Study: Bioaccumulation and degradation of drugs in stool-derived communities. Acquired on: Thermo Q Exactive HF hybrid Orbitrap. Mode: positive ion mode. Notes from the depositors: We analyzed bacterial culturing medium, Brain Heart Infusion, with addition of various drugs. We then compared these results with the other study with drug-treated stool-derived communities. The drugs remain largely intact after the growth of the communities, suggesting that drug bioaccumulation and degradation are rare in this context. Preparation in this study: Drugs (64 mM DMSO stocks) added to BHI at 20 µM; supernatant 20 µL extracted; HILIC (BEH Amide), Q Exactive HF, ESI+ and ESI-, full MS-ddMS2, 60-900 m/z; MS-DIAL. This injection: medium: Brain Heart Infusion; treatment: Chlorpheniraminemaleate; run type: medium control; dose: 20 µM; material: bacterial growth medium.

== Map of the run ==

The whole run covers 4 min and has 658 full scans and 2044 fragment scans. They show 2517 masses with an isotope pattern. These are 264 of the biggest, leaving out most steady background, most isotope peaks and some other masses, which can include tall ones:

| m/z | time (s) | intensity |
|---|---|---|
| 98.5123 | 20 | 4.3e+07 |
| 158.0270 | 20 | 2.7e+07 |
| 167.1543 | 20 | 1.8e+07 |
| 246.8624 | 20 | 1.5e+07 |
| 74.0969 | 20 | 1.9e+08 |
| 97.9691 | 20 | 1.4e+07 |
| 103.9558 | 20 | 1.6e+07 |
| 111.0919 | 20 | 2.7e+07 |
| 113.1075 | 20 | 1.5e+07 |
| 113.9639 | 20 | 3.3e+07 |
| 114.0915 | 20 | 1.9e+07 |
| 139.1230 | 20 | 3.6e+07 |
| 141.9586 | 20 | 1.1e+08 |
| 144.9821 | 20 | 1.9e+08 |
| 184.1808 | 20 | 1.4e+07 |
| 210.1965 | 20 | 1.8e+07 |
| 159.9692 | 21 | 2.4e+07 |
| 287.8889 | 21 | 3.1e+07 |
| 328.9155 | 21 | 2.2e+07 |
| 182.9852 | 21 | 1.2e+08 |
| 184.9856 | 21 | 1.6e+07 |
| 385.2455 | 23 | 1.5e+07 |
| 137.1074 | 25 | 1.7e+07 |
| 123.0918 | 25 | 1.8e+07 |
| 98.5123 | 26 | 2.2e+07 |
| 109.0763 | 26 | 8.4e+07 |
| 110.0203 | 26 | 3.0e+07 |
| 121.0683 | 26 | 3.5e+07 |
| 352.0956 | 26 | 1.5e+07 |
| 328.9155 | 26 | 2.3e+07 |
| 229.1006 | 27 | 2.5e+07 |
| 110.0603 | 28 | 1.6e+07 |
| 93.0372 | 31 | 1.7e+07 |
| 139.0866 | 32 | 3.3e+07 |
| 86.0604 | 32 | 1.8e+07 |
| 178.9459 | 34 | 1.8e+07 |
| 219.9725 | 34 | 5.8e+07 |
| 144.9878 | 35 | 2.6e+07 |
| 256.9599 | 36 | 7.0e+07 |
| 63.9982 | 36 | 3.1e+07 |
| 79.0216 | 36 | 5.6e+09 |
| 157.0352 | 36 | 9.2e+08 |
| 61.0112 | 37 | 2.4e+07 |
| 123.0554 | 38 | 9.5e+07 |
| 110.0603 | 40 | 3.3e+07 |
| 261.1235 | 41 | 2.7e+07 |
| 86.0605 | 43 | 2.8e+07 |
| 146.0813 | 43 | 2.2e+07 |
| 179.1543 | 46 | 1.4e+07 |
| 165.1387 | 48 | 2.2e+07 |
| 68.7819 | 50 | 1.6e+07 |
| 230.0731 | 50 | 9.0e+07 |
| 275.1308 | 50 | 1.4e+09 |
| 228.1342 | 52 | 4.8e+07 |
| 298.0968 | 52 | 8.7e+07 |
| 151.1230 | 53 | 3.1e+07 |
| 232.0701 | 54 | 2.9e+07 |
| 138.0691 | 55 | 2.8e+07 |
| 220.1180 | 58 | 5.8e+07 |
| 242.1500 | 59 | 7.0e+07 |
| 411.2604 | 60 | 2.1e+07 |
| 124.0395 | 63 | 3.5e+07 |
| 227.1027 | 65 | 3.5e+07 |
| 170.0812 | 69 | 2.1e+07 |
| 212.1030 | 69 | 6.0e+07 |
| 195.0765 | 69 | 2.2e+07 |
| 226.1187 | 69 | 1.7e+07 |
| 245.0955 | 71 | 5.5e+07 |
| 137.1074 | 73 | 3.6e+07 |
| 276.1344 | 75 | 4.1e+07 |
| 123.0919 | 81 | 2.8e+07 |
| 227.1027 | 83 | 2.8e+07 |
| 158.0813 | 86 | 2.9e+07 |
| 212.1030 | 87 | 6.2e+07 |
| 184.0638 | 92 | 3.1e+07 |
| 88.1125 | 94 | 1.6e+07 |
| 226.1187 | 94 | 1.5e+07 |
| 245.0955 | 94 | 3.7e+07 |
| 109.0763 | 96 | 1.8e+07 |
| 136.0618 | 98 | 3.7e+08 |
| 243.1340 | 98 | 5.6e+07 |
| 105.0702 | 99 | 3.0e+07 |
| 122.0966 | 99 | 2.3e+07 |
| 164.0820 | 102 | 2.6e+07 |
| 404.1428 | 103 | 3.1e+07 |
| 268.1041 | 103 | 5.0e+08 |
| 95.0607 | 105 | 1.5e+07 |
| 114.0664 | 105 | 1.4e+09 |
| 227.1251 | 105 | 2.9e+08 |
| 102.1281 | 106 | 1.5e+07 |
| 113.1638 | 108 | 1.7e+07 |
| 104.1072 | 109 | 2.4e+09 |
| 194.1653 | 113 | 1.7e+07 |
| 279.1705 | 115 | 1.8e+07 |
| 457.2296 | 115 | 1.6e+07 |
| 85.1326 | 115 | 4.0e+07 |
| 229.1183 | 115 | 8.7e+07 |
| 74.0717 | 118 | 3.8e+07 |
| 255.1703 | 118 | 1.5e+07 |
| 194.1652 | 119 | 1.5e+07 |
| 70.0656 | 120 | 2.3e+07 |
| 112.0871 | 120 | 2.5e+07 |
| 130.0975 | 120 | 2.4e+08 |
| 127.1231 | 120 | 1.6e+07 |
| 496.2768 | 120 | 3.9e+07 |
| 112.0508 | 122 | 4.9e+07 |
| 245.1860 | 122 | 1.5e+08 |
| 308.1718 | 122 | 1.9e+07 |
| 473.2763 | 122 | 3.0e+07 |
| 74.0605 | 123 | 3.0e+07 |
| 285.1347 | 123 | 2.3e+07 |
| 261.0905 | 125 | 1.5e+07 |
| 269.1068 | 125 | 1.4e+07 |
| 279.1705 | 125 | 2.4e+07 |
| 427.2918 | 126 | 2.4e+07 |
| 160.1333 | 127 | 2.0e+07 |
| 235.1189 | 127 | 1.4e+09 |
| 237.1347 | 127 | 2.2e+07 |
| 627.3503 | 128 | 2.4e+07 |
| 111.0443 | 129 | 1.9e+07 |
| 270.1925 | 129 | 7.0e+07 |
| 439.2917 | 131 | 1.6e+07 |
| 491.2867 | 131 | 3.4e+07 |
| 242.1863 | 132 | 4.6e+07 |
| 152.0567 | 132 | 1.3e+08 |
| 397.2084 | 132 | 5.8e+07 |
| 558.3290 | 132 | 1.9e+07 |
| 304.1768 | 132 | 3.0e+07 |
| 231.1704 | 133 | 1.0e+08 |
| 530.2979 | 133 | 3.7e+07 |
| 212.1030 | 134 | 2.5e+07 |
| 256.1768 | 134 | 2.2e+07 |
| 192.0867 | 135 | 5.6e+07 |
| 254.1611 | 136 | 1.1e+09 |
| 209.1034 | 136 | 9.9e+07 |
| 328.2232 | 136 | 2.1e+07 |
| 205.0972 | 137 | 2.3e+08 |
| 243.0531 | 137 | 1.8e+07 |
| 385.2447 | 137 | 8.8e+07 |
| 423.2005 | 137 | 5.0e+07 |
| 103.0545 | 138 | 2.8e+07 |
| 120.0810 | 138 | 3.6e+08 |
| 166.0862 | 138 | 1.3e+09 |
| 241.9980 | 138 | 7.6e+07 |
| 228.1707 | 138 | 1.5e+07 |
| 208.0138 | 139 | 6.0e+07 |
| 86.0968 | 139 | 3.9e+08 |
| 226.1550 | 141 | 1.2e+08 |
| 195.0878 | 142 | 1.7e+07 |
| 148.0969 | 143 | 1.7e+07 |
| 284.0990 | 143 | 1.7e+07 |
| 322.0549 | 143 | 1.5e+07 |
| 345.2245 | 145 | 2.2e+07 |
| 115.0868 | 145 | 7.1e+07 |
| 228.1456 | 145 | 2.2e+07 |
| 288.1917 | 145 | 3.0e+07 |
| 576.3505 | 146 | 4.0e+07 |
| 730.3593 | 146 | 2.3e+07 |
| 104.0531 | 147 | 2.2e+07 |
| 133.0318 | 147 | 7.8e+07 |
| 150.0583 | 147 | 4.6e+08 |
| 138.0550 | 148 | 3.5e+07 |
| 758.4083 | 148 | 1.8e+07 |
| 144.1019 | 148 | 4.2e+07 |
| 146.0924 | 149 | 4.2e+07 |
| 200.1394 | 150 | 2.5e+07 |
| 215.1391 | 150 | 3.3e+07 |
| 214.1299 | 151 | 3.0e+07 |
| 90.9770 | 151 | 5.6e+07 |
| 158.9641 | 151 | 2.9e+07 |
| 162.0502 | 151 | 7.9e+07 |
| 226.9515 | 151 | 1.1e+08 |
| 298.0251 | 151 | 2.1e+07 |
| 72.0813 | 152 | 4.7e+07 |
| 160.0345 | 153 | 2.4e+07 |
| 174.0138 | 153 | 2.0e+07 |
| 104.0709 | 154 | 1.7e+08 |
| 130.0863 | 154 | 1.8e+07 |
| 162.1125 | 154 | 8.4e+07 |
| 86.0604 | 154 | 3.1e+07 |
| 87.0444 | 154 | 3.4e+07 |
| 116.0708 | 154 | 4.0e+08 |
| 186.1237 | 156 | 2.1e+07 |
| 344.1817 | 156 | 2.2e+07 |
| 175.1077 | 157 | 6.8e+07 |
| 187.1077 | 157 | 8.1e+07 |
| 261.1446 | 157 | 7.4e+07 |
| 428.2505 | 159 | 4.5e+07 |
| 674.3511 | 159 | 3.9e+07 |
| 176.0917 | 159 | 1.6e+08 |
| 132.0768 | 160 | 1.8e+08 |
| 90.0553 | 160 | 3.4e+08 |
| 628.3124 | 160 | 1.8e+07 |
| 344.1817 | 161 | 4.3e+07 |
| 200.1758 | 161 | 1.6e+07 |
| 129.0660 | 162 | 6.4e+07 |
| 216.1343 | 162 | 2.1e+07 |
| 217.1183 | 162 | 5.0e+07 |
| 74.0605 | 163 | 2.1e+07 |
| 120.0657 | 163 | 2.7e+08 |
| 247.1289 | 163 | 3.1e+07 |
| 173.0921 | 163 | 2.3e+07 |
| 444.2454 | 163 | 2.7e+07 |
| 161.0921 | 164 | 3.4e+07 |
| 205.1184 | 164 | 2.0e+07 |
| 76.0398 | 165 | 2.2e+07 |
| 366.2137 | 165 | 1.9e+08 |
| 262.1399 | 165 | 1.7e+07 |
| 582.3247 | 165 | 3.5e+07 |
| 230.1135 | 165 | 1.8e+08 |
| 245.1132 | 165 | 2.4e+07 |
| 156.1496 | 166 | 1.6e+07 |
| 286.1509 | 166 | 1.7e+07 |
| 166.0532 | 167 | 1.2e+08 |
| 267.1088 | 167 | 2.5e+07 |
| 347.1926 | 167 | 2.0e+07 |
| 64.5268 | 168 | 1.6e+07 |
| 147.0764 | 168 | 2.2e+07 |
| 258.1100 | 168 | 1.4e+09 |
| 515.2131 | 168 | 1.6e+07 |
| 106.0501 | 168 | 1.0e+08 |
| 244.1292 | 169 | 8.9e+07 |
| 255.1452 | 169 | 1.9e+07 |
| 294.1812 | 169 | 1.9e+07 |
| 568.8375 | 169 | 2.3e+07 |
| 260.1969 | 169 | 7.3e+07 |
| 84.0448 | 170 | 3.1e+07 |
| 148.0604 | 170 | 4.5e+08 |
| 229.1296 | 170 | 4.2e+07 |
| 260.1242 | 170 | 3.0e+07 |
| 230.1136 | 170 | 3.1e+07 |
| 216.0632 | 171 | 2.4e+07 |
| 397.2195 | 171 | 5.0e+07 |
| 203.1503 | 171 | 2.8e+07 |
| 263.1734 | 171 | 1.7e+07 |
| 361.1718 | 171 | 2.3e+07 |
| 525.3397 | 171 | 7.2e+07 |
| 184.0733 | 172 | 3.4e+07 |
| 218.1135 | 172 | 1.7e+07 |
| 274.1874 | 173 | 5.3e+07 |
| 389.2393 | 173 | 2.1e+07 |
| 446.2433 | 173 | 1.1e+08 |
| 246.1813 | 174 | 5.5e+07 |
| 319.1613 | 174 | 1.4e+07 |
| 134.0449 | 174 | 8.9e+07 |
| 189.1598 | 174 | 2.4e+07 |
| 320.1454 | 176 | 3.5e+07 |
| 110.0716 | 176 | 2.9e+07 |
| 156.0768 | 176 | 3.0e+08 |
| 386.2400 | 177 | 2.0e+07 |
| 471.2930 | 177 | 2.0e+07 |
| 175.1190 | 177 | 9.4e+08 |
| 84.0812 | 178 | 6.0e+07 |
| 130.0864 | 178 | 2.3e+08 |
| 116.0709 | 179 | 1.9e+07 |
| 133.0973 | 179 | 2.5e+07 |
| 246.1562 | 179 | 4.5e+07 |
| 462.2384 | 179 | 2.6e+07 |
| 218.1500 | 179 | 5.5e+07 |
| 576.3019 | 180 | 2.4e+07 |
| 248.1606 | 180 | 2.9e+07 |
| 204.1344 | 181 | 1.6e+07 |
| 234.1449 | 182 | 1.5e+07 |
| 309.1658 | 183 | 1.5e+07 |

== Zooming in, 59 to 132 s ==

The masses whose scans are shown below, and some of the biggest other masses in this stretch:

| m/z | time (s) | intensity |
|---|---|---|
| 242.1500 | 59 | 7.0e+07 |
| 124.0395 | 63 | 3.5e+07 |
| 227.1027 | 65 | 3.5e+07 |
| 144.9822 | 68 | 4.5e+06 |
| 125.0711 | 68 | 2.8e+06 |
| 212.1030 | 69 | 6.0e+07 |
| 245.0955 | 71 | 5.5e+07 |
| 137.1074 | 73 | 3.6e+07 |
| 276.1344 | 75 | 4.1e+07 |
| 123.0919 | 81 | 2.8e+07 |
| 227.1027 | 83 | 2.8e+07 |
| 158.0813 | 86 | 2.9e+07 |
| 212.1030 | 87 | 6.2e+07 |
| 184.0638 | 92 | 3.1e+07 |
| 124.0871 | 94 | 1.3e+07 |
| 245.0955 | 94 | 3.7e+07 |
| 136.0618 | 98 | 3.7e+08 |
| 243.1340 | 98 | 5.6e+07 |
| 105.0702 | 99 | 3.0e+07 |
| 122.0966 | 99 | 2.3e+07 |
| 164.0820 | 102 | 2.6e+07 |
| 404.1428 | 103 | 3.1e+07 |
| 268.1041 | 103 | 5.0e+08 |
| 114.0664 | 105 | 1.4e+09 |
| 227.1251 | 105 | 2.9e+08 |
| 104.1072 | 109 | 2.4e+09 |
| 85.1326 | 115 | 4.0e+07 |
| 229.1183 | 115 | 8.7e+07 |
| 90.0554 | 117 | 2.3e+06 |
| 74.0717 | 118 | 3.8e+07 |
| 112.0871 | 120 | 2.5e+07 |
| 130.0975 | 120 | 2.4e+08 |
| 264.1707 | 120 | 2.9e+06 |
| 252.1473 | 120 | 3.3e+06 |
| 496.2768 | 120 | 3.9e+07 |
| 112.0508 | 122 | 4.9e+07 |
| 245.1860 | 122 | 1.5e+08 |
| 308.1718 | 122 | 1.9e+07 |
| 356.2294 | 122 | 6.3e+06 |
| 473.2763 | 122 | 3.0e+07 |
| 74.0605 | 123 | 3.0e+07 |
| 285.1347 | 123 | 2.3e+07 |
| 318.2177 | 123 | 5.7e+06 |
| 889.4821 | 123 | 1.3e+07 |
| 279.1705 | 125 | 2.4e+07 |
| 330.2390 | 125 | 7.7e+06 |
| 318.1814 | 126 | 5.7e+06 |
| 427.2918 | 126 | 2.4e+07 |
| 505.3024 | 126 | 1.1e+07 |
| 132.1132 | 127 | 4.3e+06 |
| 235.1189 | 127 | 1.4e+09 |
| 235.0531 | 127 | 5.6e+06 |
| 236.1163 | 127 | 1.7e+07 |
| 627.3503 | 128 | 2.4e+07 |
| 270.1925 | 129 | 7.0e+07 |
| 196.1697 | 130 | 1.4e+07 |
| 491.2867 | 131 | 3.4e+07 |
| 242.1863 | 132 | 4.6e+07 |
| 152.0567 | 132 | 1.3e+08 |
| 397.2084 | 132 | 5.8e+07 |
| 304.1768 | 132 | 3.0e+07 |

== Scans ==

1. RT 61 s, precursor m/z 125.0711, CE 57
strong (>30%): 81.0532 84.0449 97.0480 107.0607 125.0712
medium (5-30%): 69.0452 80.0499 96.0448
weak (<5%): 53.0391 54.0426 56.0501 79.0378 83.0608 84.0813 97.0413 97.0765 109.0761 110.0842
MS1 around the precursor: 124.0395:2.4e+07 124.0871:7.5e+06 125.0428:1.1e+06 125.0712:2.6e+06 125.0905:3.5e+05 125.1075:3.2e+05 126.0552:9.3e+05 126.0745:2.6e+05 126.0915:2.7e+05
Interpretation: Ion formula C6H9N2O+; adduct and structure open.
Fragment ions: 125.0712 C6H9N2O+ precursor; 107.0607 C6H7N2+; 96.0448 C5H6NO+; 84.0449 C4H6NO+; 80.0499 C5H6N+; 69.0452 C3H5N2+; 53.0391 C4H5+

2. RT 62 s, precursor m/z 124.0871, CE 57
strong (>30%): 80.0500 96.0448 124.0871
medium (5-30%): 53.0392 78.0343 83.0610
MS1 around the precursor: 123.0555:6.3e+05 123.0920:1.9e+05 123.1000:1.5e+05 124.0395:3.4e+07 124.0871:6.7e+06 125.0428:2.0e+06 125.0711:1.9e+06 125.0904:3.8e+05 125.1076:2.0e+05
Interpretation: Ion C6H10N3+, likely [M+H]+ of C6H9N3; structure open.
Candidates for C6H9N3 [M+H]+, with the chance of each: 12% benzene-1,3,5-triamine, Nc1cc(N)cc(N)c1; 5% 2,5-dimethylpyrimidin-4-amine, Cc1ncc(C)c(N)n1; 4% 2-amino-4,6-dimethylpyrimidine, Cc1cc(C)nc(N)n1; 79% something else
Fragment ions: 124.0871 C6H10N3+ precursor; 83.0610 C4H7N2+; 80.0500 C5H6N+; 78.0343 C5H4N+; 53.0392 C4H5+

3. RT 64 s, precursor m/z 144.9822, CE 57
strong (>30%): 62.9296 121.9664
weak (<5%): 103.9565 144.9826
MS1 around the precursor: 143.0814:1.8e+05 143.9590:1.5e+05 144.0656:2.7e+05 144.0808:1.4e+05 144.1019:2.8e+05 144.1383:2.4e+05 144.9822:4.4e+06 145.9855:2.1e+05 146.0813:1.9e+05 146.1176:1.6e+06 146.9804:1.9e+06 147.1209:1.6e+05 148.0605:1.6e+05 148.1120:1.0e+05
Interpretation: Reads as inorganic or metal-containing ion.

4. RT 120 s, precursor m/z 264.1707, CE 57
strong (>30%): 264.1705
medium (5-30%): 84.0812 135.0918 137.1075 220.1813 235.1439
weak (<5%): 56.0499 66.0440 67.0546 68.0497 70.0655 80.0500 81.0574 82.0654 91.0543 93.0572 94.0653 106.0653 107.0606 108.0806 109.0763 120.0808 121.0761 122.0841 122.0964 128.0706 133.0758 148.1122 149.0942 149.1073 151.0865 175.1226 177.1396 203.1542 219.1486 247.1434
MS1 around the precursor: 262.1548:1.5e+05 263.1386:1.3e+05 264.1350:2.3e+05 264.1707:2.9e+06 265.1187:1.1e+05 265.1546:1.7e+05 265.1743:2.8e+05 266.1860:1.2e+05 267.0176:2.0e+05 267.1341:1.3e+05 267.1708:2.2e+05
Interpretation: Ion C14H22N3O2+, likely [M+H]+ of C14H21N3O2; structure open.
Fragment ions: 264.1705 C14H22N3O2+ precursor; 235.1439 C13H19N2O2+; 220.1813 C13H22N3+; 203.1542 C13H19N2+; 177.1396 C11H17N2+; 175.1226 C11H15N2+; 151.0865 C8H11N2O+; 149.1073 C9H13N2+; 149.0942 C8H11N3+•; 148.1122 C10H14N+; 137.1075 C8H13N2+; 135.0918 C8H11N2+; 133.0758 C8H9N2+; 128.0706 C6H10NO2+; 122.0964 C8H12N+; 122.0841 C7H10N2+•; 121.0761 C7H9N2+; 120.0808 C8H10N+; 109.0763 C6H9N2+; 108.0806 C7H10N+; 107.0606 C6H7N2+; 106.0653 C7H8N+; 94.0653 C6H8N+; 91.0543 C7H7+; 84.0812 C5H10N+; 82.0654 C5H8N+; 80.0500 C5H6N+; 70.0655 C4H8N+; 68.0497 C4H6N+; 67.0546 C5H7+; 56.0499 C3H6N+

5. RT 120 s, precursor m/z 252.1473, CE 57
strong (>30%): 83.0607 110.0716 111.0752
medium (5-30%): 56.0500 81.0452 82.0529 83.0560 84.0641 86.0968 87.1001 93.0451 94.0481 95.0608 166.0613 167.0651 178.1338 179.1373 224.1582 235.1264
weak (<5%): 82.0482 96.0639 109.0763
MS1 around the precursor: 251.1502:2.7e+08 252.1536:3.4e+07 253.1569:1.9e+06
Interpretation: Fragments with one fitting formula: 110.0716 C5H8N3+, 95.0608 C5H7N2+, 93.0451 C5H5N2+, 86.0968 C5H12N+, 83.0607 C4H7N2+, 81.0452 C4H5N2+, 56.0500 C3H6N+. Possible markers: 110.0716 (histidine immonium), 86.0968 (leucine or isoleucine immonium). No confident formula. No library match. The spectrum may be mixed.

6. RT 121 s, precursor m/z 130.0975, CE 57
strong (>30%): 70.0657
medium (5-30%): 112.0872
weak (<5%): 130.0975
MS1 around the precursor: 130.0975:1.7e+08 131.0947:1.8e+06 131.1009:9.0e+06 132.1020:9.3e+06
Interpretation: Ion C5H12N3O+, likely [M+H]+ of C5H11N3O; structure open.
Candidates for C5H11N3O [M+H]+, with the chance of each: 30% 4-guanidinobutanal, N=C(N)NCCCC=O; 15% 2-hydroxypyrrolidine-1-carboximidamide, N=C(N)N1CCCC1O; 55% something else
Fragment ions: 130.0975 C5H12N3O+ precursor; 112.0872 C5H10N3+; 70.0657 C4H8N+

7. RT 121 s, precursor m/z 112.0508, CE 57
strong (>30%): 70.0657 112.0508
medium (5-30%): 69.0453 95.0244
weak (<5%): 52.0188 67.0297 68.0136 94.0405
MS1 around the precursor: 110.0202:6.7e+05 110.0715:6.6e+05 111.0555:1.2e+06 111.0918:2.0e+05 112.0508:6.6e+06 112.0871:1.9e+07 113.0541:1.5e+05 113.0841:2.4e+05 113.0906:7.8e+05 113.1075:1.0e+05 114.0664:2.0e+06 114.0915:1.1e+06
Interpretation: [M+H]+ of C4H5N3O, probably Cytosine, N=c1ccnc(O)[nH]1. The spectrum may be mixed.

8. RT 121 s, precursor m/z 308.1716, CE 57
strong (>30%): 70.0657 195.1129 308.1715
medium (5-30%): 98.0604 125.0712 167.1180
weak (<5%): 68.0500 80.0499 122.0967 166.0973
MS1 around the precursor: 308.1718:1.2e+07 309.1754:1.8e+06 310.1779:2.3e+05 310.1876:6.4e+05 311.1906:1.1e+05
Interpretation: Ion C14H22N5O3+, likely [M+H]+ of C14H21N5O3; structure open.
Fragment ions: 308.1715 C14H22N5O3+ precursor; 195.1129 C10H15N2O2+; 167.1180 C9H15N2O+; 125.0712 C6H9N2O+; 122.0967 C8H12N+; 98.0604 C5H8NO+; 80.0499 C5H6N+; 70.0657 C4H8N+

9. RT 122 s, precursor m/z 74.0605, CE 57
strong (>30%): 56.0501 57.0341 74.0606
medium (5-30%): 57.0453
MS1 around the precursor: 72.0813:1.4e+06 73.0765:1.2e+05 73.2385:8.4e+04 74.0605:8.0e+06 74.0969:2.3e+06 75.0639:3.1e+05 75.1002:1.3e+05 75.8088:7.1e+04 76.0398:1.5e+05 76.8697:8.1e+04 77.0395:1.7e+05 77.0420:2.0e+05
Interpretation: Best ion formula, uncertain: C3H8NO+.
Candidates for C3H7NO [M+H]+, with the chance of each: 9% 2-aminoprop-2-en-1-ol, C=C(N)CO; 8% N-Methylacetamide, CNC(C)=O; 7% Propanamide, CCC(N)=O; 6% Aminoacetone, CC(=O)CN; 6% 3-aminoprop-2-en-1-ol, NC=CCO; 64% something else
Fragment ions: 74.0606 C3H8NO+ precursor; 57.0341 C3H5O+; 56.0501 C3H6N+

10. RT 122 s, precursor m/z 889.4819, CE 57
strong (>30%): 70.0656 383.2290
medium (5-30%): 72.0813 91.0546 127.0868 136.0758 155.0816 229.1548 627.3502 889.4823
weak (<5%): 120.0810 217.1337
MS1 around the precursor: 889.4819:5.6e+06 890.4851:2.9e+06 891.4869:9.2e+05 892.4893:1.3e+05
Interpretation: [M+H]+ of C46H64N8O10; a weak lead is CCC(C)C(NC(=O)C1CCCN1C(=O)CNC(=O)C1CCCN1C(=O)C(Cc1ccccc1)NC(=O)C1CCCN1C(=O)C(Cc1ccc(O)cc1)NC(=O)C(N)C(C)C)C(=O)O or something close to it.
Candidates for C46H64N8O10 [M+H]+, with the chance of each: 23% CCC(C)C(NC(=O)C1CCCN1C(=O)CNC(=O)C1CCCN1C(=O)C(Cc1ccccc1)NC(=O)C1CCCN1C(=O)C(Cc1ccc(O)cc1)NC(=O)C(N)C(C)C)C(=O)O; 3% CCC(C)C(NC(=O)C1CCCN1C(=O)CNC(=O)C1CCCN1C(=O)C(Cc1ccccc1)NC(=O)C1CCCN1C(=O)C(NC(=O)C(N)Cc1ccc(O)cc1)C(C)C)C(=O)O (in silico); 74% something else
Fragment ions: 889.4823 C46H65N8O10+ precursor; 229.1548 C11H21N2O3+; 217.1337 C13H17N2O+; 155.0816 C7H11N2O2+; 136.0758 C8H10NO+; 127.0868 C6H11N2O+; 120.0810 C8H10N+; 91.0546 C7H7+; 72.0813 C4H10N+; 70.0656 C4H8N+

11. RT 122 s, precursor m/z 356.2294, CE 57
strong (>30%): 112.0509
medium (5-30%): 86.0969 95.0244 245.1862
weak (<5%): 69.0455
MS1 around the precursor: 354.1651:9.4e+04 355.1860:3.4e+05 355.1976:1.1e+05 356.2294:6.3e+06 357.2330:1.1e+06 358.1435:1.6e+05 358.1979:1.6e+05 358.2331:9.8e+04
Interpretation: Formula candidates: C16H30N5O4+, score 0.83. If right, neutral C16H29N5O4, [M+H]+. Under C16H30N5O4+: fragments: 245.1862 C12H25N2O3+, 112.0509 C4H6N3O+, 95.0244 C4H3N2O+, 86.0969 C5H12N+. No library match.

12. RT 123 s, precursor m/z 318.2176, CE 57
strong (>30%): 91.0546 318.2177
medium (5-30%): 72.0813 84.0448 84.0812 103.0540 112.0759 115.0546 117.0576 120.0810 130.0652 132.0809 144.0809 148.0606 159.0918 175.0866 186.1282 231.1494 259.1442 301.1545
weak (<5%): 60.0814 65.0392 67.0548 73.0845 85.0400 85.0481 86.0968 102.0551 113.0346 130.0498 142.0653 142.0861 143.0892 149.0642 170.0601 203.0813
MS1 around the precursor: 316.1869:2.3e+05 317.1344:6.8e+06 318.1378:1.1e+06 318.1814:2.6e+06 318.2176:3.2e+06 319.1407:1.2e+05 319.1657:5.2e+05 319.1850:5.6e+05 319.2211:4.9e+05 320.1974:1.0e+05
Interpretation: Precursor loses C3H9N to 259.1442. Fragments with one fitting formula: 159.0918 C10H11N2+, 144.0809 C10H10N+, 132.0809 C9H10N+, 130.0652 C9H8N+, 120.0810 C8H10N+, 115.0546 C9H7+, 112.0759 C6H10NO+, 102.0551 C4H8NO2+, 91.0546 C7H7+, 86.0968 C5H12N+, 85.0400 C3H5N2O+, 84.0812 C5H10N+, 84.0448 C4H6NO+, 72.0813 C4H10N+, 67.0548 C5H7+, 65.0392 C5H5+. Possible markers: 159.0918 (tryptophan immonium), 130.0652 (indole methylene), 120.0810 (phenylalanine immonium). No confident formula. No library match. The spectrum may be mixed.

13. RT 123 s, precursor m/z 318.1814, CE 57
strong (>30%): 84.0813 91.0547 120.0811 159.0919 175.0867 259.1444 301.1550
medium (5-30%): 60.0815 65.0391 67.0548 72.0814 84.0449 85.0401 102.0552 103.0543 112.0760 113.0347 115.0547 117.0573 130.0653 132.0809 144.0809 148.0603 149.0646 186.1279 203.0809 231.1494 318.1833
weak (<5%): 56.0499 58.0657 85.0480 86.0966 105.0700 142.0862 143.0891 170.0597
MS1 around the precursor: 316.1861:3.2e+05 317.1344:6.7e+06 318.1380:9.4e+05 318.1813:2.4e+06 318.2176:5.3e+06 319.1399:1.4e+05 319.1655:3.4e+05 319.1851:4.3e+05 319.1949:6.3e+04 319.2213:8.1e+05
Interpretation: Best ion formula, uncertain: C17H24N3O3+. The spectrum may be mixed.
Candidates for C17H23N3O3 [M+H]+, with the chance of each: 19% tryptophylisoleucine, CCC(C)C(NC(=O)C(N)Cc1c[nH]c2ccccc12)C(=O)O; 11% CC(C)CC(NC(=O)C(N)Cc1c[nH]c2ccccc12)C(=O)O; 70% something else
Fragment ions: 318.1833 C17H24N3O3+ precursor; 301.1550 C17H21N2O3+; 259.1444 C15H19N2O2+; 231.1494 C14H19N2O+; 186.1279 C13H16N+; 175.0867 C10H11N2O+; 170.0597 C11H8NO+; 159.0919 C10H11N2+; 144.0809 C10H10N+; 142.0862 C7H12NO2+; 132.0809 C9H10N+; 130.0653 C9H8N+; 120.0811 C8H10N+; 117.0573 C8H7N+•; 115.0547 C9H7+; 113.0347 C4H5N2O2+; 112.0760 C6H10NO+; 103.0543 C8H7+; 102.0552 C4H8NO2+; 91.0547 C7H7+; 85.0401 C3H5N2O+; 84.0813 C5H10N+; 84.0449 C4H6NO+; 72.0814 C4H10N+; 67.0548 C5H7+; 65.0391 C5H5+; 60.0815 C3H10N+; 58.0657 C3H8N+; 56.0499 C3H6N+

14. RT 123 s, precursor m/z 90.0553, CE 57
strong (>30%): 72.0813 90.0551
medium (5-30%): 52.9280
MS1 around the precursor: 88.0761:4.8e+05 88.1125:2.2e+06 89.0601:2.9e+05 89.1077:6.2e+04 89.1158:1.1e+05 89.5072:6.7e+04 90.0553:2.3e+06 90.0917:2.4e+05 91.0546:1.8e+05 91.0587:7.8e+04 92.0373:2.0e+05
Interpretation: Ion formula C3H8NO2+; adduct and structure open. This scan alone may not settle the call. Much of the strong signal is not assigned to this ion.

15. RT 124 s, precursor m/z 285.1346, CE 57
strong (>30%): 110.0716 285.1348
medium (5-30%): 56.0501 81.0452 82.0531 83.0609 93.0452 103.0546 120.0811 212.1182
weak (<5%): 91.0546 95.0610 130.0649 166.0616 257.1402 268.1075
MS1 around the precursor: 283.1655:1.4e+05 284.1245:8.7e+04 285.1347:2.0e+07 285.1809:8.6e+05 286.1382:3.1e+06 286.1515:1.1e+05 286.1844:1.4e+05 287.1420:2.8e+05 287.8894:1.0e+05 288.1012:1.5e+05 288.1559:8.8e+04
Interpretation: [M+H]+ of C15H16N4O2; a weak lead is CYCLO(-HIS-PHE), O=C1NC(Cc2cnc[nH]2)C(=O)NC1Cc1ccccc1 or something close to it. Likely class: Carboxylic acids and derivatives.
Fragment ions: 285.1348 C15H17N4O2+ precursor; 257.1402 C14H17N4O+; 212.1182 C13H14N3+; 166.0616 C7H8N3O2+; 120.0811 C8H10N+; 110.0716 C5H8N3+; 103.0546 C8H7+; 95.0610 C5H7N2+; 93.0452 C5H5N2+; 91.0546 C7H7+; 83.0609 C4H7N2+; 81.0452 C4H5N2+; 56.0501 C3H6N+

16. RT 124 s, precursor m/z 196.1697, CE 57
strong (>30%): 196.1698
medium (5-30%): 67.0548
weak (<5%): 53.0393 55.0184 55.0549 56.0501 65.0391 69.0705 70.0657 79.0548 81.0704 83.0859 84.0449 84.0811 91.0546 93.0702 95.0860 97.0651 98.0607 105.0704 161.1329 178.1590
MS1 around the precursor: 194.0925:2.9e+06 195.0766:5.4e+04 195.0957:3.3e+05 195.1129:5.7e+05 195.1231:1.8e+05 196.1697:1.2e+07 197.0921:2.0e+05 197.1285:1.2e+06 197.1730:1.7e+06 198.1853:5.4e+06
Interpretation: Ion C12H22NO+, likely [M+H]+ of C12H21NO; structure open.
Candidates for C12H21NO [M+H]+, with the chance of each: 16% 5-[(E)-oct-1-enyl]pyrrolidin-2-one, CCCCCCC=CC1CCC(=O)N1; 84% something else
Fragment ions: 196.1698 C12H22NO+ precursor; 178.1590 C12H20N+; 161.1329 C12H17+; 105.0704 C8H9+; 98.0607 C5H8NO+; 97.0651 C6H9O+; 95.0860 C7H11+; 93.0702 C7H9+; 91.0546 C7H7+; 84.0811 C5H10N+; 84.0449 C4H6NO+; 83.0859 C6H11+; 81.0704 C6H9+; 79.0548 C6H7+; 70.0657 C4H8N+; 69.0705 C5H9+; 67.0548 C5H7+; 65.0391 C5H5+; 56.0501 C3H6N+; 55.0549 C4H7+; 55.0184 C3H3O+; 53.0393 C4H5+

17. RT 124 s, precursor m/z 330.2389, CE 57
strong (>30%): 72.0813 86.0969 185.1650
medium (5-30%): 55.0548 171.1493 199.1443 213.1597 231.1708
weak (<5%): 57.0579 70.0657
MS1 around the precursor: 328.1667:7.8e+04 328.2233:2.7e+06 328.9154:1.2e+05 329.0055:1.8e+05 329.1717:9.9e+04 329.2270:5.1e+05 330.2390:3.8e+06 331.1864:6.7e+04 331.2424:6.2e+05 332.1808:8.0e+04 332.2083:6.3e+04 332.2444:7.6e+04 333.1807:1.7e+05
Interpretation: [M+H]+ of C16H31N3O4; a weak lead is Val-Val-Ile, CCC(C)C(NC(=O)C(NC(=O)C(N)C(C)C)C(C)C)C(=O)O or something close to it.
Candidates for C16H31N3O4 [M+H]+, with the chance of each: 21% Val-Val-Ile, CCC(C)C(NC(=O)C(NC(=O)C(N)C(C)C)C(C)C)C(=O)O; 13% Val-Ile-Val, CCC(C)C(NC(=O)C(N)C(C)C)C(=O)NC(C(=O)O)C(C)C; 66% something else
Fragment ions: 231.1708 C11H23N2O3+; 213.1597 C11H21N2O2+; 199.1443 C10H19N2O2+; 185.1650 C10H21N2O+; 171.1493 C9H19N2O+; 86.0969 C5H12N+; 72.0813 C4H10N+; 55.0548 C4H7+

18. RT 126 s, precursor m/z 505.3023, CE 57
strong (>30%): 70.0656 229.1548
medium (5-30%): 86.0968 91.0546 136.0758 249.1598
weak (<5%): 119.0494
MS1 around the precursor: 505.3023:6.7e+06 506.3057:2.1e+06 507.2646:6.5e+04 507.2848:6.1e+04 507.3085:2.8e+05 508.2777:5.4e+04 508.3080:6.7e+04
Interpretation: [M+H]+ of C26H40N4O6; a weak lead is CCC(C)C(NC(=O)C1CCCN1C(=O)C(NC(=O)C(N)Cc1ccc(O)cc1)C(C)CC)C(=O)O or something close to it.
Fragment ions: 249.1598 C14H21N2O2+; 229.1548 C11H21N2O3+; 136.0758 C8H10NO+; 91.0546 C7H7+; 86.0968 C5H12N+; 70.0656 C4H8N+

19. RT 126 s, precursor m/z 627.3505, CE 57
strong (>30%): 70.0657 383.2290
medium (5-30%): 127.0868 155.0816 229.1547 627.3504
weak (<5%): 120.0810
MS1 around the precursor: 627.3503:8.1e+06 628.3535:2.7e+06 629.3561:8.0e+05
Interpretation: Likely Isoleucine, L-prolyl-phenylalanyl-prolylglycyl-prolyl-, CCC(C)C(NC(=O)C1CCCN1C(=O)CNC(=O)C1CCCN1C(=O)C(Cc1ccccc1)NC(=O)C1CCCN1)C(=O)O or a close isomer (C32H46N6O7, [M+H]+).
Fragment ions: 627.3504 C32H47N6O7+ precursor; 383.2290 C18H31N4O5+; 229.1547 C11H21N2O3+; 155.0816 C7H11N2O2+; 127.0868 C6H11N2O+; 120.0810 C8H10N+; 70.0657 C4H8N+

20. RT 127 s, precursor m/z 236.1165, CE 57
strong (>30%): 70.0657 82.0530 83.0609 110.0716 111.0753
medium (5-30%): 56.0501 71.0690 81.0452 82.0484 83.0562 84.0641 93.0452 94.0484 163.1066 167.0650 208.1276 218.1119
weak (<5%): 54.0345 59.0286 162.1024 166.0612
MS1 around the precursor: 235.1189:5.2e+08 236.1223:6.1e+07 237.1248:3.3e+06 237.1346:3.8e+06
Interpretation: Fragments with one fitting formula: 110.0716 C5H8N3+, 93.0452 C5H5N2+, 83.0609 C4H7N2+, 81.0452 C4H5N2+, 70.0657 C4H8N+, 56.0501 C3H6N+. Possible markers: 110.0716 (histidine immonium), 70.0657 (proline immonium). No confident formula. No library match. The spectrum may be mixed.

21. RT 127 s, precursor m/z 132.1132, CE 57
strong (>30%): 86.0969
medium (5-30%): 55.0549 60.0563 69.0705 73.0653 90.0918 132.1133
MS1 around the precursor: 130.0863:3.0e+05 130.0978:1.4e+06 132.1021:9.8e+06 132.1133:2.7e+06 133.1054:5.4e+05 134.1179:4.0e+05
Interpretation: Ion C5H14N3O+, likely [M+H]+ of C5H13N3O; structure open. The spectrum may be mixed.

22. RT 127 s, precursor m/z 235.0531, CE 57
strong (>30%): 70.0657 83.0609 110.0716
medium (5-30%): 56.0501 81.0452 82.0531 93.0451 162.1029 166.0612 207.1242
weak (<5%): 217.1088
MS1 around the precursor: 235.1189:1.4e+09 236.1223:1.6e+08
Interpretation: Fragments with one fitting formula: 93.0451 C5H5N2+, 83.0609 C4H7N2+, 81.0452 C4H5N2+, 70.0657 C4H8N+, 56.0501 C3H6N+. Possible markers: 70.0657 (proline immonium). No confident formula. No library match. The spectrum may be mixed.

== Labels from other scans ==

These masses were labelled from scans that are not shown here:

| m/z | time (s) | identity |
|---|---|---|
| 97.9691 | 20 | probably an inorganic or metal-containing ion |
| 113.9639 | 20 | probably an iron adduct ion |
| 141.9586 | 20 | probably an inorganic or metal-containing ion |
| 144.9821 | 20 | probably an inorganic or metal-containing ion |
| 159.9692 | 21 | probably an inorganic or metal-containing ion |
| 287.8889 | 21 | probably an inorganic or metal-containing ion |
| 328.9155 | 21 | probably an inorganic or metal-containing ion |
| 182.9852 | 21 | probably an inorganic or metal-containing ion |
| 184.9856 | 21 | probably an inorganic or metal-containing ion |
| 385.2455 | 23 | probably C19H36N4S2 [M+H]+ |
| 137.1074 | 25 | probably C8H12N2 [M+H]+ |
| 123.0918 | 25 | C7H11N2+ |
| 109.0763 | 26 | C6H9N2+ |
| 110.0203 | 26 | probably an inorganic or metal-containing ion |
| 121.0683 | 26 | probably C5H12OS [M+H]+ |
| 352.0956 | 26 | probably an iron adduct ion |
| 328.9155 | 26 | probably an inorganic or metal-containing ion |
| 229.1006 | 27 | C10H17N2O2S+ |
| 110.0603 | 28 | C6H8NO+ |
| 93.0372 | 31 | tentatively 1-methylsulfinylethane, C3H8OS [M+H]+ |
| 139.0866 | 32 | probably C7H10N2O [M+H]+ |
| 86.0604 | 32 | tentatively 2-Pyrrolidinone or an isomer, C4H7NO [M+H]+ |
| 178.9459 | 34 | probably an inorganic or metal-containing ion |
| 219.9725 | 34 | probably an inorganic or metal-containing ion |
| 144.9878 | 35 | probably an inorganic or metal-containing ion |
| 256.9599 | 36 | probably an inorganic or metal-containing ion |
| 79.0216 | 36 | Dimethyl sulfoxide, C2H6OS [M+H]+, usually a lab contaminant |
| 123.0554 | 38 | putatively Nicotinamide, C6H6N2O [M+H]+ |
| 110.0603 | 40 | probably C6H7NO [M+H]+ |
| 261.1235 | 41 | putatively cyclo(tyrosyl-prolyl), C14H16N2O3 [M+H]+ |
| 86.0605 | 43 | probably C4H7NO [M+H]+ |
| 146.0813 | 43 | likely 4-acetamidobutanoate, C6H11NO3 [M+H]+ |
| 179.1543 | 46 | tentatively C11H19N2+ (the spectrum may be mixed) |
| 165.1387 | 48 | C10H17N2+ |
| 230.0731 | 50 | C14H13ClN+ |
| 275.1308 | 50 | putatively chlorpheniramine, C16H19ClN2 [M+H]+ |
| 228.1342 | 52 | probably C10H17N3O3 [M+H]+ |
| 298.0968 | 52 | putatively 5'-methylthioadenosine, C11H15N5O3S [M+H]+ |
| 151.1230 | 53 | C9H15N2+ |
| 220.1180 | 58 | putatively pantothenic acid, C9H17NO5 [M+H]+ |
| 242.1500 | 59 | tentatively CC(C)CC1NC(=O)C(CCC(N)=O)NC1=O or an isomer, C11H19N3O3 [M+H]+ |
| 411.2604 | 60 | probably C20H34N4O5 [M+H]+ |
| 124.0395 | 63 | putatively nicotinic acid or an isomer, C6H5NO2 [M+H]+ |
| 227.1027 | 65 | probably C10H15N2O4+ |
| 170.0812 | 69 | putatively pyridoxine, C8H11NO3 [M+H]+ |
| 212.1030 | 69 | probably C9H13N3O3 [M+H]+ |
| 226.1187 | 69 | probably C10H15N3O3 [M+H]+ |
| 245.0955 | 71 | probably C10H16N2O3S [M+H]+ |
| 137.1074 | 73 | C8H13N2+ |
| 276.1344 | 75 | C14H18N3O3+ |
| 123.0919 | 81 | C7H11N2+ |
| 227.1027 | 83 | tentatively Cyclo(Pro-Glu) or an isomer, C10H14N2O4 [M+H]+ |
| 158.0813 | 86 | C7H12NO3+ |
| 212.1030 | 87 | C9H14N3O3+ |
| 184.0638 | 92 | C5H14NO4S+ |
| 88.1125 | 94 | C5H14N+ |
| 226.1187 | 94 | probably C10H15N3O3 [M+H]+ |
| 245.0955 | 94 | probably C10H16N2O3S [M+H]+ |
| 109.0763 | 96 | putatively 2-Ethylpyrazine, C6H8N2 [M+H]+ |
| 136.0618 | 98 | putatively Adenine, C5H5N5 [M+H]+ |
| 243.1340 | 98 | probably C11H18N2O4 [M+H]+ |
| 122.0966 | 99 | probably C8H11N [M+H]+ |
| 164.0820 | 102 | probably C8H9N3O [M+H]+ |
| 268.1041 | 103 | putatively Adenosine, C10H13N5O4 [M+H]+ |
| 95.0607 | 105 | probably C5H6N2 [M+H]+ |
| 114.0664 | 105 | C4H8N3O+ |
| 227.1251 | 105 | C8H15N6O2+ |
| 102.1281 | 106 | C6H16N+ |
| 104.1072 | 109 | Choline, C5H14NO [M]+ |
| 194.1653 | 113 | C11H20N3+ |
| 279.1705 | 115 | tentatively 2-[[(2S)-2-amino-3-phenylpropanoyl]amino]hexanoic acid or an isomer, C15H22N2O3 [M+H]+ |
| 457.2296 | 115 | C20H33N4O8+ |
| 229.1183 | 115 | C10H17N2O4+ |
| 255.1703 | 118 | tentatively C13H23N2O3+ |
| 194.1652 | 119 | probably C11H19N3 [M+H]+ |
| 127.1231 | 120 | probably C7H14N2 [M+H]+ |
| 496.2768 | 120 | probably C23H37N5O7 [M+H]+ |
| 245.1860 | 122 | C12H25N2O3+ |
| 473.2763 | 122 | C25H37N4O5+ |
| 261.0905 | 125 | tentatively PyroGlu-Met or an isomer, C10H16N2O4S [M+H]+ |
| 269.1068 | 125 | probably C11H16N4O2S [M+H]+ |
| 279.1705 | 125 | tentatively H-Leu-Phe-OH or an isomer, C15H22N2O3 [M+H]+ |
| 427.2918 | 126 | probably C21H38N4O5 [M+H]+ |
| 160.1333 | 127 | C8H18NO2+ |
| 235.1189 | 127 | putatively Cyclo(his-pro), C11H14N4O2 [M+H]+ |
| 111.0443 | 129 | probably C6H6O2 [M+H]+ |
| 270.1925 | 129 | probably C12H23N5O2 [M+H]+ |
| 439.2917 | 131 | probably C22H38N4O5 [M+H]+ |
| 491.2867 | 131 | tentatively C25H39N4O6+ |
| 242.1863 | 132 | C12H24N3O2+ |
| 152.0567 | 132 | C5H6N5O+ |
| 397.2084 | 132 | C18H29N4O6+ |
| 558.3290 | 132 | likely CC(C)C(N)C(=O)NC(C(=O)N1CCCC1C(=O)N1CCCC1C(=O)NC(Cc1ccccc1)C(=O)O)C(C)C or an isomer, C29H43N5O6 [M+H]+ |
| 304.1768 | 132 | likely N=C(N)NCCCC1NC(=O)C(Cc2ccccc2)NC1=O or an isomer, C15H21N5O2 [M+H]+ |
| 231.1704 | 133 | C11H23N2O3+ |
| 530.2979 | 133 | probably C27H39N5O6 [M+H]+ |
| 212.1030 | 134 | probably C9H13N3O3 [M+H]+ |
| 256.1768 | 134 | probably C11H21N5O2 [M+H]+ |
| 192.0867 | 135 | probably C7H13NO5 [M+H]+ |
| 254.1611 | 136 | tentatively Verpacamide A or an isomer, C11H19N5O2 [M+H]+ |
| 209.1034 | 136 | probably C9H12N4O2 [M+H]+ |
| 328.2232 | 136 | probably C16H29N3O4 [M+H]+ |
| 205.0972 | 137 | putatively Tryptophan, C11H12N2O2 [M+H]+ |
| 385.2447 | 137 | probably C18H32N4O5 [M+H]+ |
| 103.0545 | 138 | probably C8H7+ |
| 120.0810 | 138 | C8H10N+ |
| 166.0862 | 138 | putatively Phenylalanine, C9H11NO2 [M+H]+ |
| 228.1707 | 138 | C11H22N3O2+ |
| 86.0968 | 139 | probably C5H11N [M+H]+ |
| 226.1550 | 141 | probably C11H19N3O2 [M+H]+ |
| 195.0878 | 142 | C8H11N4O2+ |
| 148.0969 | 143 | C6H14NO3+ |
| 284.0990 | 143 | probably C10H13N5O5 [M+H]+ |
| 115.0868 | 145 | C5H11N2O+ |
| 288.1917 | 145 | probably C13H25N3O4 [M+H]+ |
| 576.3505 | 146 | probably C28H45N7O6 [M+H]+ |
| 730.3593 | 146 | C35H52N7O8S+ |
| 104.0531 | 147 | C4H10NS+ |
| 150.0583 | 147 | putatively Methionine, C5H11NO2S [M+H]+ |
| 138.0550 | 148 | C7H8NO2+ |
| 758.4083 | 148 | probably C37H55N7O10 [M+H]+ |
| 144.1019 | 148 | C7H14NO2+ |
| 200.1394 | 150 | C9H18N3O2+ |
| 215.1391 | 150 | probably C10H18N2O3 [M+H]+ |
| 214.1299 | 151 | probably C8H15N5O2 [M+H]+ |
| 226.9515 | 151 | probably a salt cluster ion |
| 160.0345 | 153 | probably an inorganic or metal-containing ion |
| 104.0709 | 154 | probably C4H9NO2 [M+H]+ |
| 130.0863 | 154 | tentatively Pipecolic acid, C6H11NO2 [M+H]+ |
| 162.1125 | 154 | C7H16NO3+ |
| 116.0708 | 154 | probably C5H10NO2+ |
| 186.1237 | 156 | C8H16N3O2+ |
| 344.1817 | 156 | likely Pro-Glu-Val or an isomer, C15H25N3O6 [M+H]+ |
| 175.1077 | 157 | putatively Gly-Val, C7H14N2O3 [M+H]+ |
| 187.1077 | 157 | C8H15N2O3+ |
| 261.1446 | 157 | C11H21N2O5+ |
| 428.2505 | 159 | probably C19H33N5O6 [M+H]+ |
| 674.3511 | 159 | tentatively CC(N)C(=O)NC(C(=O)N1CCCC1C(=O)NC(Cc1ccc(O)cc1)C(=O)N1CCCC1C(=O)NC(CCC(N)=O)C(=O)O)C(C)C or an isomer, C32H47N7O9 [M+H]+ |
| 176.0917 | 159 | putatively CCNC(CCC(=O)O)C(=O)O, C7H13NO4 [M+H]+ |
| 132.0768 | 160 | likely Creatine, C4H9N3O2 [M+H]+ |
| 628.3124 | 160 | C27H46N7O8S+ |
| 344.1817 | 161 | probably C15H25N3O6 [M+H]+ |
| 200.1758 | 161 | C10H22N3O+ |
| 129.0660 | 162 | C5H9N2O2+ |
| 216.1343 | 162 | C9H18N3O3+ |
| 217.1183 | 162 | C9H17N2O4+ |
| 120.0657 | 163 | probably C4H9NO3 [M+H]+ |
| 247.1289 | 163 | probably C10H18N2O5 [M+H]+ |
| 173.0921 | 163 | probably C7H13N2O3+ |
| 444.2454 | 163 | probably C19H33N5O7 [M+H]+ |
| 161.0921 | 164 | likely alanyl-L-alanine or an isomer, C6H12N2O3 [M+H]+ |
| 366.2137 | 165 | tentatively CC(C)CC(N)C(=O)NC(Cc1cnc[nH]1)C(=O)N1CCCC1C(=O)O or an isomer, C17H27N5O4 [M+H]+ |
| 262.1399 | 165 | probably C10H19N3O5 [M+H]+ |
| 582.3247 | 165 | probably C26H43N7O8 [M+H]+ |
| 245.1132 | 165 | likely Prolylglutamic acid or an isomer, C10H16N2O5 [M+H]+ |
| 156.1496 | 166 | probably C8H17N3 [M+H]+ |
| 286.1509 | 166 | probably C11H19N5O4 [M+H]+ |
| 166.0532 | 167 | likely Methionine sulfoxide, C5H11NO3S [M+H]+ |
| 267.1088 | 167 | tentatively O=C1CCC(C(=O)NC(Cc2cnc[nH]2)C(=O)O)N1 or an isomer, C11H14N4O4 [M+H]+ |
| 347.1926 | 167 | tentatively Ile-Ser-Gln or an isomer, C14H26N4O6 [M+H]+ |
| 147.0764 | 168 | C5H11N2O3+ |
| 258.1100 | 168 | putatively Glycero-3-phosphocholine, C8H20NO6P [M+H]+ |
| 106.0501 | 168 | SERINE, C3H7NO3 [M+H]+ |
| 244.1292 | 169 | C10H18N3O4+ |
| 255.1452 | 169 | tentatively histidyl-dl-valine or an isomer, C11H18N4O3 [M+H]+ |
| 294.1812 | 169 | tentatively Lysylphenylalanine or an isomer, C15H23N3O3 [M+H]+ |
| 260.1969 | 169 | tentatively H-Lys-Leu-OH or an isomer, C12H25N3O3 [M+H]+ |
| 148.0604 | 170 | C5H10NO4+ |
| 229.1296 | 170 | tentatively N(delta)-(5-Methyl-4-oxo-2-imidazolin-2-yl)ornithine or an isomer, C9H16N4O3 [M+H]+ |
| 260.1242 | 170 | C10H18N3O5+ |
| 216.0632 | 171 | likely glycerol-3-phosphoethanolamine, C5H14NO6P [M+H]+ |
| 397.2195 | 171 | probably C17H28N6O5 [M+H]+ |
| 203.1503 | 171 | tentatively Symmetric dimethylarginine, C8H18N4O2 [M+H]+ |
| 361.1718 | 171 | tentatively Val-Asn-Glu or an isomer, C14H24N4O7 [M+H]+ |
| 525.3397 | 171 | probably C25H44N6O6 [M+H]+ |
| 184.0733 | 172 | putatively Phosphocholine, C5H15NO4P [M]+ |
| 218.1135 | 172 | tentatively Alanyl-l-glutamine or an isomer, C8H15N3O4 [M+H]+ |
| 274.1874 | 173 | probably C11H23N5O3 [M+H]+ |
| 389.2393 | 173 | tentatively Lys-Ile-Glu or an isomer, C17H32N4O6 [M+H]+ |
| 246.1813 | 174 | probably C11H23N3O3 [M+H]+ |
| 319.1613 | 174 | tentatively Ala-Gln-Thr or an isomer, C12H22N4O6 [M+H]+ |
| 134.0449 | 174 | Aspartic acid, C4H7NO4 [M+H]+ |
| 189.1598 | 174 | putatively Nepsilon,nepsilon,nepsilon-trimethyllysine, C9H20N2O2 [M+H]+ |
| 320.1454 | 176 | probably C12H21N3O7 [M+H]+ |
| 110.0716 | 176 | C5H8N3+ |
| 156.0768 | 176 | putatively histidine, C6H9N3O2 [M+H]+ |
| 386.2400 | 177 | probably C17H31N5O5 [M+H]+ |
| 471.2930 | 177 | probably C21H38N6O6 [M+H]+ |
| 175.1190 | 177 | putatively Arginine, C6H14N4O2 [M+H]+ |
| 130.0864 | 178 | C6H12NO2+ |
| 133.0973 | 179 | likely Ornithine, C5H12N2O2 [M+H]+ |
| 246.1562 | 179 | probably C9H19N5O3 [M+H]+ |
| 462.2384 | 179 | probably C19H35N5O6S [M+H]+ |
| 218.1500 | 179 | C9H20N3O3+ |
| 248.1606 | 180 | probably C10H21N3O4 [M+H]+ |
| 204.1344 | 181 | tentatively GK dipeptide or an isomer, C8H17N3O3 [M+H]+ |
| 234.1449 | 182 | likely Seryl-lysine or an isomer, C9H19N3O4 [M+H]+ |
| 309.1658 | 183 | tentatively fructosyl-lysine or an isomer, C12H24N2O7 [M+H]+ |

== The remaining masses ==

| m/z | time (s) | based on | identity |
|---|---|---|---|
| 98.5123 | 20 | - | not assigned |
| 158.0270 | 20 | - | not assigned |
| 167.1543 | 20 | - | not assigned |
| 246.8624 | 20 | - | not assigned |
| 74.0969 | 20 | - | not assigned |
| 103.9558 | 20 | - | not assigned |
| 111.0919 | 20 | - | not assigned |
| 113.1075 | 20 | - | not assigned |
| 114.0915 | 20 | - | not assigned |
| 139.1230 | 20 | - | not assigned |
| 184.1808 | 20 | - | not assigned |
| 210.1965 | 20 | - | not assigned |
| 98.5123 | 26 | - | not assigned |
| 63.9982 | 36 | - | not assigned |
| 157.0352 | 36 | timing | probably [2M+H]+ of the molecule that gives 79.0216 (Dimethyl sulfoxide), usually a lab contaminant |
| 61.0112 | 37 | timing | probably [M+H-H2O]+ of the molecule that gives 79.0216 (Dimethyl sulfoxide), usually a lab contaminant |
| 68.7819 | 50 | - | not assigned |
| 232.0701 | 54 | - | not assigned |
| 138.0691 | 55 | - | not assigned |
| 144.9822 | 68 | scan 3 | probably an inorganic or metal-containing ion |
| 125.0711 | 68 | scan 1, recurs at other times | C6H9N2O+ (perhaps background, or a peak's tail) |
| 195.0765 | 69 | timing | probably [M+H-NH3]+ of the molecule that gives 212.1030 (C9H13N3O3) |
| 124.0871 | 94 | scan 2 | probably C6H9N3 [M+H]+ |
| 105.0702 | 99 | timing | probably [M+H-NH3]+ of the molecule that gives 122.0966 (C8H11N) |
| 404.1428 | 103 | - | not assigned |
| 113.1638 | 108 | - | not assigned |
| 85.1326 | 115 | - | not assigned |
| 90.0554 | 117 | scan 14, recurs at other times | probably C3H8NO2+ (the spectrum may be mixed) (perhaps background, or a peak's tail) |
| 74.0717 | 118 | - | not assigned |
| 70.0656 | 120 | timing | probably an in-source fragment of the molecule that gives 130.0975 (C5H11N3O) |
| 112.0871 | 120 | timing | probably [M+H-H2O]+ of the molecule that gives 130.0975 (C5H11N3O) |
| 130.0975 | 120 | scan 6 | probably C5H11N3O [M+H]+ |
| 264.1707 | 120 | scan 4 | probably C14H21N3O2 [M+H]+ |
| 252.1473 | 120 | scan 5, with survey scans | probably an isotope peak of 251.1502 |
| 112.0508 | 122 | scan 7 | likely Cytosine, C4H5N3O [M+H]+ (the spectrum may be mixed) |
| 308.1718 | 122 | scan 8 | probably C14H21N5O3 [M+H]+ |
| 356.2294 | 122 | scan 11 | not assigned |
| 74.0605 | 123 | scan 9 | tentatively C3H8NO+ |
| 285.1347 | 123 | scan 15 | tentatively CYCLO(-HIS-PHE) or an isomer, C15H16N4O2 [M+H]+ |
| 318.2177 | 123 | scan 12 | not assigned |
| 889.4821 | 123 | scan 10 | tentatively CCC(C)C(NC(=O)C1CCCN1C(=O)CNC(=O)C1CCCN1C(=O)C(Cc1ccccc1)NC(=O)C1CCCN1C(=O)C(Cc1ccc(O)cc1)NC(=O)C(N)C(C)C)C(=O)O or an isomer, C46H64N8O10 [M+H]+ |
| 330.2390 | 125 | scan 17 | tentatively Val-Val-Ile or an isomer, C16H31N3O4 [M+H]+ |
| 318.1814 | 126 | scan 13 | tentatively C17H24N3O3+ (the spectrum may be mixed) |
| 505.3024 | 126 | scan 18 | tentatively CCC(C)C(NC(=O)C1CCCN1C(=O)C(NC(=O)C(N)Cc1ccc(O)cc1)C(C)CC)C(=O)O or an isomer, C26H40N4O6 [M+H]+ |
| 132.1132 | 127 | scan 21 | probably C5H13N3O [M+H]+ (the spectrum may be mixed) |
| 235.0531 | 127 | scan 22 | not assigned |
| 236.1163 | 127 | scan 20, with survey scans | probably an isotope peak of 235.1189 |
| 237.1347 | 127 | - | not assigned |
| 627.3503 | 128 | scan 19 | likely Isoleucine, L-prolyl-phenylalanyl-prolylglycyl-prolyl- or an isomer, C32H46N6O7 [M+H]+ |
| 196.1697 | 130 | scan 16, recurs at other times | probably C12H21NO [M+H]+ (perhaps background, or a peak's tail) |
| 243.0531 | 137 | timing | probably [M+K]+ of the molecule that gives 205.0972 (putatively Tryptophan) |
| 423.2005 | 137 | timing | probably [M+K]+ of the molecule that gives 385.2447 (C18H32N4O5) |
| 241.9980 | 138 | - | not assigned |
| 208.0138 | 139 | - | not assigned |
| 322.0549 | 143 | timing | probably [M+K]+ of the molecule that gives 284.0990 (C10H13N5O5) |
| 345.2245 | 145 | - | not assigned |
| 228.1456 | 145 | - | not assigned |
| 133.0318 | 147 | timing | probably [M+H-NH3]+ of the molecule that gives 150.0583 (putatively Methionine) |
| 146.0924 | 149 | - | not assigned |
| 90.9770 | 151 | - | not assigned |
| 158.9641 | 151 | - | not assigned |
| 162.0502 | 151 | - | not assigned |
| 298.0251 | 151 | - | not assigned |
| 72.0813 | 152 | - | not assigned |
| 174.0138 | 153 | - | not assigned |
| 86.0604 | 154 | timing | probably [M+H-H2O]+ of the molecule that gives 104.0709 (C4H9NO2) |
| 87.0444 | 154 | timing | probably [M+H-NH3]+ of the molecule that gives 104.0709 (C4H9NO2) |
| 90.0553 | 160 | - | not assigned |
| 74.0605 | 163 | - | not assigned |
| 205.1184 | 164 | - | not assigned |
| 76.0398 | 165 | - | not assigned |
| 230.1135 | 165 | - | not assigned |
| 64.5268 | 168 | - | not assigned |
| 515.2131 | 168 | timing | probably [2M+H]+ of the molecule that gives 258.1100 (putatively Glycero-3-phosphocholine) |
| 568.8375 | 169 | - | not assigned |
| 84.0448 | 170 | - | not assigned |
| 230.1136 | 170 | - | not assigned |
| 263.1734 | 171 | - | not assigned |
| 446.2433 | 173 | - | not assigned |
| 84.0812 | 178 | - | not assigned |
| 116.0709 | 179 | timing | probably [M+H-NH3]+ of the molecule that gives 133.0973 (likely Ornithine) |
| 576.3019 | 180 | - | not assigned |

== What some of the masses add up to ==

- At 36 s, 3 masses probably come from one molecule, Dimethyl sulfoxide (C2H6OS), usually a lab contaminant: 79.0216 [M+H]+, 61.0112 [M+H-H2O]+ and 157.0352 [2M+H]+.
- At 69 s, 2 masses probably come from one molecule, C9H13N3O3: 212.1030 [M+H]+ and 195.0765 [M+H-NH3]+.
- At 99 s, 2 masses probably come from one molecule, C8H11N: 122.0966 [M+H]+ and 105.0702 [M+H-NH3]+.
- At 120 s, 3 masses probably come from one molecule, C5H11N3O: 130.0975 [M+H]+, 112.0871 [M+H-H2O]+ and 70.0656 fragment.
- At 137 s, 2 masses probably come from one molecule, putatively Tryptophan (C11H12N2O2): 205.0972 [M+H]+ and 243.0531 [M+K]+.
- At 137 s, 2 masses probably come from one molecule, C18H32N4O5: 385.2447 [M+H]+ and 423.2005 [M+K]+.
- At 143 s, 2 masses probably come from one molecule, C10H13N5O5: 284.0990 [M+H]+ and 322.0549 [M+K]+.
- At 147 s, 2 masses probably come from one molecule, putatively Methionine (C5H11NO2S): 150.0583 [M+H]+ and 133.0318 [M+H-NH3]+.
- At 154 s, 3 masses probably come from one molecule, C4H9NO2: 104.0709 [M+H]+, 86.0604 [M+H-H2O]+ and 87.0444 [M+H-NH3]+.
- At 168 s, 2 masses probably come from one molecule, putatively Glycero-3-phosphocholine (C8H20NO6P): 258.1100 [M+H]+ and 515.2131 [2M+H]+.
- At 179 s, 2 masses probably come from one molecule, likely Ornithine (C5H12N2O2): 133.0973 [M+H]+ and 116.0709 [M+H-NH3]+.